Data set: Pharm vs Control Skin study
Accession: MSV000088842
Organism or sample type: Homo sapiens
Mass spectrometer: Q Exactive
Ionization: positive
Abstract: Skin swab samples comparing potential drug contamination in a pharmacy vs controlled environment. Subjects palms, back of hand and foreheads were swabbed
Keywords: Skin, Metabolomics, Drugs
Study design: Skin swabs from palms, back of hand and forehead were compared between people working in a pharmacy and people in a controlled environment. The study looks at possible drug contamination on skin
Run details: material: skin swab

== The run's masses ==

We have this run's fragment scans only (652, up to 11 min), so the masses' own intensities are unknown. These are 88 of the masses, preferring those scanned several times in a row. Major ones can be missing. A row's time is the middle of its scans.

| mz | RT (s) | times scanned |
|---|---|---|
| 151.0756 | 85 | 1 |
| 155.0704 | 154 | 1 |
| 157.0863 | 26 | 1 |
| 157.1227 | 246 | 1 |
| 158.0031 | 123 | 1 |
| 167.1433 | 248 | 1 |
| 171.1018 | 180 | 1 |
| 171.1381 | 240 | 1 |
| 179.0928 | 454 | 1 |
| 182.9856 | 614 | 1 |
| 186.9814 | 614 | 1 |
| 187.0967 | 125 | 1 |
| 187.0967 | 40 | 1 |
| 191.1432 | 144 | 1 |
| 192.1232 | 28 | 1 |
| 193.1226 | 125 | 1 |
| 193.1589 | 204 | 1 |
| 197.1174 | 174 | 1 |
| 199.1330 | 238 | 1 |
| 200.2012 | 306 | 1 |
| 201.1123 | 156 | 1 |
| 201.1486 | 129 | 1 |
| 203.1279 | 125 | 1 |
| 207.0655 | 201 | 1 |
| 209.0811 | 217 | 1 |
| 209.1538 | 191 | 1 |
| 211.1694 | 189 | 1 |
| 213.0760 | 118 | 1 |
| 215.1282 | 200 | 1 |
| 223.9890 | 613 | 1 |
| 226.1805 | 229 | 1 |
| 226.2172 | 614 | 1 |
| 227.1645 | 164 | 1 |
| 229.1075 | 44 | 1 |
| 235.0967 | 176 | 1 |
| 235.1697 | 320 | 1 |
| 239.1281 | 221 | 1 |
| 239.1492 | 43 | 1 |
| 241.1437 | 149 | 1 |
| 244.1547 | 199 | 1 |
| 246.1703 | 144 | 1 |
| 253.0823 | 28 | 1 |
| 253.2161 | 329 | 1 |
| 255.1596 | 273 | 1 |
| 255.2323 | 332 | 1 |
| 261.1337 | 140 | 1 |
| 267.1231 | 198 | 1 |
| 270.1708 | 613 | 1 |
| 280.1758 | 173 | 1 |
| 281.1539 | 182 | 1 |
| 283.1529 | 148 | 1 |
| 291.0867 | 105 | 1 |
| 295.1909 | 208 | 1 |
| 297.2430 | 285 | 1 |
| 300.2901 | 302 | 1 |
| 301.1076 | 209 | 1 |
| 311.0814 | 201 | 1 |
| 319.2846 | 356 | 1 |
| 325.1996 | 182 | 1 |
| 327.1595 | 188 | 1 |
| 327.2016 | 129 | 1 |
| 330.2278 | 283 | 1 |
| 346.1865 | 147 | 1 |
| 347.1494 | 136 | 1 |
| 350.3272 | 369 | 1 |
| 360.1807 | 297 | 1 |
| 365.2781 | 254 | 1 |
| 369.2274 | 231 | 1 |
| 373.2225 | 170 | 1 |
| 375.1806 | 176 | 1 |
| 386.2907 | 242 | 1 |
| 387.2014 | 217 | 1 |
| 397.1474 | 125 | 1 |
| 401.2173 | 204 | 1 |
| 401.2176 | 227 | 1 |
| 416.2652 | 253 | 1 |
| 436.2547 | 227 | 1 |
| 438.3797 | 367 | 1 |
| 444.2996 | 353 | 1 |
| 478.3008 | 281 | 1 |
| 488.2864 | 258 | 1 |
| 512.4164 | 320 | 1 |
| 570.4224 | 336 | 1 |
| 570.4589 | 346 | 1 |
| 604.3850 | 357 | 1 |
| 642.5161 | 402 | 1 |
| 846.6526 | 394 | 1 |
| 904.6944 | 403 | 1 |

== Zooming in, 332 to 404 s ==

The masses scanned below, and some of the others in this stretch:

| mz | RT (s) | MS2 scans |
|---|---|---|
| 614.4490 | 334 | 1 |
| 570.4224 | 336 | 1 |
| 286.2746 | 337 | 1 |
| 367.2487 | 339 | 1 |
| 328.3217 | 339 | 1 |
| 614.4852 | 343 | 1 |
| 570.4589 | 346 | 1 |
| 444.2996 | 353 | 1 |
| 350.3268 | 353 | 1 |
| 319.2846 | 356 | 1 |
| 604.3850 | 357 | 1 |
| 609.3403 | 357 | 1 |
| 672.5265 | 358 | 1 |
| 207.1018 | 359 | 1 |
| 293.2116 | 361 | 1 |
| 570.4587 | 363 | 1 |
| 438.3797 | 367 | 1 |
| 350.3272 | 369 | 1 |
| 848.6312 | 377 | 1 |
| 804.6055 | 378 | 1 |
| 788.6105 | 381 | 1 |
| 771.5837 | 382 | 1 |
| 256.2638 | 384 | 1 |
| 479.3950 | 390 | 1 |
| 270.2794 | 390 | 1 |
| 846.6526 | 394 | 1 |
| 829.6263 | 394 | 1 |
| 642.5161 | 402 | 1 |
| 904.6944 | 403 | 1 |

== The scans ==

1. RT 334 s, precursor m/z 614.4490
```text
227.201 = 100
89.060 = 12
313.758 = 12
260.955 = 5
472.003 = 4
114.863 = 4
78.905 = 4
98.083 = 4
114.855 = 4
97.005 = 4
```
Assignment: Best ion formula, uncertain: C30H64NO11+. Confidence 0.59.
Possible structures for C30H60O11 [M+NH4]+ (probability):
- 0.46 CCCCCCCCCCCC(=O)OCCOCCOCCOCCOCCOCCOCCOCCOCCO
- 0.54 other
Assigned peaks:
- 89.060 C4H9O2+
- 227.201 C14H27O2+

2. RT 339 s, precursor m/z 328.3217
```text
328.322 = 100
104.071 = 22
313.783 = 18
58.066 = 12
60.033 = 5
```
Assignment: Ion formula C20H42NO2+; adduct and structure open. Confidence 0.99.
Possible structures (probability):
- 0.08 N,N-Dimethylsphingosine, CCCCCCCCCCCCCC=CC(O)C(CO)N(C)C as [M+H]+
- 0.05 2-[[(2R)-hexadecan-2-yl]amino]butanoic acid, CCCCCCCCCCCCCCC(C)NC(CC)C(=O)O as [M+H]+
- 0.04 butyl-(2-dodecoxy-2-oxoethyl)-dimethylazanium, CCCCCCCCCCCCOC(=O)C[N+](C)(C)CCCC as [M]+
- 0.83 other
Assigned peaks:
- 58.066 C3H8N+
- 104.071 C4H10NO2+
- 328.322 precursor

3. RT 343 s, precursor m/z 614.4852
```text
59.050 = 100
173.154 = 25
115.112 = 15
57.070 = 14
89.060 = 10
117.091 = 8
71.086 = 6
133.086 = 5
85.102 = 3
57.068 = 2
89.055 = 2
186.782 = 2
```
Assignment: Likely formula C31H64O10 ([M+NH4]+, ion C31H68NO10+). Confidence 0.93. Class: Organooxygen compounds.
Possible structures for C31H64O10 [M+NH4]+ (probability):
- 0.46 CCCCOCC(C)OCC(C)OCC(C)OCC(C)OCC(C)OCC(C)OCC(C)OCC(C)OCC(C)O
- 0.09 CCCCOC(C)COC(C)COC(C)COC(C)COC(C)COC(C)COC(C)COC(C)COC(C)CO
- 0.45 other
Assigned peaks:
- 57.070 C4H9+
- 59.050 C3H7O+
- 71.086 C5H11+
- 89.060 C4H9O2+
- 115.112 C7H15O+
- 117.091 C6H13O2+
- 133.086 C6H13O3+
- 173.154 C10H21O2+

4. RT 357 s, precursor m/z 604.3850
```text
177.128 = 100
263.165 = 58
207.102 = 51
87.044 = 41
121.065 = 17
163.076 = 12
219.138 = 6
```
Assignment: Ion formula C34H54NO8+; adduct and structure open. Confidence 0.98. Class: Benzene and substituted derivatives.
Assigned peaks:
- 87.044 C4H7O2+
- 121.065 C8H9O+
- 163.076 C10H11O2+
- 177.128 C12H17O+
- 207.102 C12H15O3+
- 219.138 C14H19O2+
- 263.165 C16H23O3+

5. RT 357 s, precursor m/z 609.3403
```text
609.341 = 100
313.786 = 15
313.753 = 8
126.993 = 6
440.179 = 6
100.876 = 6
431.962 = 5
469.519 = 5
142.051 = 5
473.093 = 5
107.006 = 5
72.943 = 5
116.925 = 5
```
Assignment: Ion formula C34H50NaO8+; adduct and structure open. Another ion of the same compound would help confirm this.

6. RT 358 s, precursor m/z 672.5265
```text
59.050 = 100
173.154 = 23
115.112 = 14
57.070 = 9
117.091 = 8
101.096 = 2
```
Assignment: Likely formula C34H70O11 ([M+NH4]+, ion C34H74NO11+). Confidence 0.99. Class: Organooxygen compounds.
Possible structures for C34H70O11 [M+NH4]+ (probability):
- 0.20 CCCCOC(C)COC(C)COC(C)COC(C)COC(C)COC(C)COC(C)COC(C)COC(C)COC(C)CO
- 0.18 CCCCOCC(C)OCC(C)OCC(C)OCC(C)OCC(C)OCC(C)OCC(C)OCC(C)OCC(C)OCC(C)O (in silico)
- 0.62 other
Assigned peaks:
- 57.070 C4H9+
- 59.050 C3H7O+
- 115.112 C7H15O+
- 117.091 C6H13O2+
- 173.154 C10H21O2+

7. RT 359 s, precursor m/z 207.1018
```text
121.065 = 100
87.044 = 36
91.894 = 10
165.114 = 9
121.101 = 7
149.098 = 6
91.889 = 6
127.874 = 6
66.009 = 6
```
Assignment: Ion formula C12H15O3+; adduct and structure open. Confidence 1.00.
Assigned peaks:
- 87.044 C4H7O2+
- 121.065 C8H9O+
- 121.101 C9H13+

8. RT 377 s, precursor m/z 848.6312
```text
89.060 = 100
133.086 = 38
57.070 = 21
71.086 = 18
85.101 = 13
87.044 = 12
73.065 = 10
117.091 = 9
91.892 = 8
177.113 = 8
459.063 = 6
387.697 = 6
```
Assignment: Likely formula C42H86O15 ([M+NH4]+, ion C42H90NO15+). Confidence 0.94. Class: Organooxygen compounds.
Assigned peaks:
- 57.070 C4H9+
- 71.086 C5H11+
- 73.065 C4H9O+
- 85.101 C6H13+
- 87.044 C4H7O2+
- 89.060 C4H9O2+
- 117.091 C6H13O2+
- 133.086 C6H13O3+
- 177.113 C8H17O4+

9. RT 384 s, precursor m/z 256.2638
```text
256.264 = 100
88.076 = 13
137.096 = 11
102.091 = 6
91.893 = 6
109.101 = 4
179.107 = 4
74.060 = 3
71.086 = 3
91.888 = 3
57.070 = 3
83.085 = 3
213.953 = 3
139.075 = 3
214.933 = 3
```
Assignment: Likely formula C16H33NO ([M+H]+, ion C16H34NO+). Confidence 0.93.
Possible structures for C16H33NO [M+H]+ (probability):
- 0.39 Palmitamide, CCCCCCCCCCCCCCCC(N)=O
- 0.61 other
Assigned peaks:
- 57.070 C4H9+
- 71.086 C5H11+
- 74.060 C3H8NO+
- 83.085 C6H11+
- 88.076 C4H10NO+
- 102.091 C5H12NO+
- 109.101 C8H13+
- 256.264 precursor

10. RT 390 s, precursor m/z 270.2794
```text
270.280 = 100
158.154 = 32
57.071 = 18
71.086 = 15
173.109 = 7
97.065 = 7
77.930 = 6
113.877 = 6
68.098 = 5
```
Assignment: Likely formula C17H35NO ([M+H]+, ion C17H36NO+). Confidence 0.93.
Possible structures for C17H35NO [M+H]+ (probability):
- 0.28 N,N-bis(2-ethylhexyl)formamide, CCCCC(CC)CN(C=O)CC(CC)CCCC
- 0.06 N,N-dioctylformamide, CCCCCCCCN(C=O)CCCCCCCC
- 0.04 N-octylnonanamide, CCCCCCCCNC(=O)CCCCCCCC
- 0.62 other
Assigned peaks:
- 57.071 C4H9+
- 71.086 C5H11+
- 97.065 C6H9O+
- 158.154 C9H20NO+
- 270.280 precursor

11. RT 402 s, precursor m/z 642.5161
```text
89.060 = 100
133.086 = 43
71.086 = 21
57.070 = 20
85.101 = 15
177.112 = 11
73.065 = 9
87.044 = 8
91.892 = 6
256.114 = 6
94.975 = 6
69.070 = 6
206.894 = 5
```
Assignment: Likely formula C33H68O10 ([M+NH4]+, ion C33H72NO10+). Confidence 0.95. Class: Organooxygen compounds.
Assigned peaks:
- 57.070 C4H9+
- 69.070 C5H9+
- 71.086 C5H11+
- 73.065 C4H9O+
- 85.101 C6H13+
- 87.044 C4H7O2+
- 89.060 C4H9O2+
- 133.086 C6H13O3+
- 177.112 C8H17O4+

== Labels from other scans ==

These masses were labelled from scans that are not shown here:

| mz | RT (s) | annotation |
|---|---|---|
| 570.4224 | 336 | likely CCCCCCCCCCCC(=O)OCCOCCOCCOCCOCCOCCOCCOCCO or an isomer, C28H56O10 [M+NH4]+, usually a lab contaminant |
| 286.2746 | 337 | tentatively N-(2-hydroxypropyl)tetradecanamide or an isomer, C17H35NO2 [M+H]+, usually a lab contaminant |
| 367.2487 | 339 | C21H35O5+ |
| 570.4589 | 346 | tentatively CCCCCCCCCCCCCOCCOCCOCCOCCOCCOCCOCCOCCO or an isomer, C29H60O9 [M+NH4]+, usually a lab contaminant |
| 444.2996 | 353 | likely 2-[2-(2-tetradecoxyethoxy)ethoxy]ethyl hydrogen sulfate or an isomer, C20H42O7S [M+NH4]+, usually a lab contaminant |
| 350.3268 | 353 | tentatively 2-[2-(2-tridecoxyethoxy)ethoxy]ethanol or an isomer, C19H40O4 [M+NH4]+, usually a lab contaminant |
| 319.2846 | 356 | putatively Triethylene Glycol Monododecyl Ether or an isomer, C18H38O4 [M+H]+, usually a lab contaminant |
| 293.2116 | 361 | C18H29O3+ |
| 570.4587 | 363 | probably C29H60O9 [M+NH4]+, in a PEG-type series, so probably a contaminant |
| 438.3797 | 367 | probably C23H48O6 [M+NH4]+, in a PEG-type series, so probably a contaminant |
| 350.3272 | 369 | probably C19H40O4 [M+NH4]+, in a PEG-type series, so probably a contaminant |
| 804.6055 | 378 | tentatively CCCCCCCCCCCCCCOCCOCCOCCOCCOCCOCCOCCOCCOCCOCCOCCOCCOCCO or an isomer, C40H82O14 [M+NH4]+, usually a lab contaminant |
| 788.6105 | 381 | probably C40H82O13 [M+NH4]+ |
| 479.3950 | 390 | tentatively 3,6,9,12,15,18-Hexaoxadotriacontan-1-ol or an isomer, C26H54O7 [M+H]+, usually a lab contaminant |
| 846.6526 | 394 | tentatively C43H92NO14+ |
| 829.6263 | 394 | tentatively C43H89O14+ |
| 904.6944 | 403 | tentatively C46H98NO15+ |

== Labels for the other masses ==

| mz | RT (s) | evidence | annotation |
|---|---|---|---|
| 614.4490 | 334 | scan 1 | tentatively C30H64NO11+ |
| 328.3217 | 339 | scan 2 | C20H42NO2+ |
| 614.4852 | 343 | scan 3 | probably C31H64O10 [M+NH4]+, in a PEG-type series, so probably a contaminant |
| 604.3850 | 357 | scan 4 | C34H54NO8+ |
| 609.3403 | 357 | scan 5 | probably C34H50NaO8+ |
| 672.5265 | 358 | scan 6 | probably C34H70O11 [M+NH4]+ |
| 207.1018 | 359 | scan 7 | C12H15O3+ |
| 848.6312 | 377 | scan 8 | probably C42H86O15 [M+NH4]+ |
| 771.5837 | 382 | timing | probably [M+H]+ of the molecule that gives 788.6105 (C40H82O13) |
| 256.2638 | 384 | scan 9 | probably C16H33NO [M+H]+ |
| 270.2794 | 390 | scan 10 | probably C17H35NO [M+H]+ |
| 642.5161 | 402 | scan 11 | probably C33H68O10 [M+NH4]+ |

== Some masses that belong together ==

- At 381 s, 2 masses probably come from one molecule, C40H82O13: 788.6105 [M+NH4]+ and 771.5837 [M+H]+.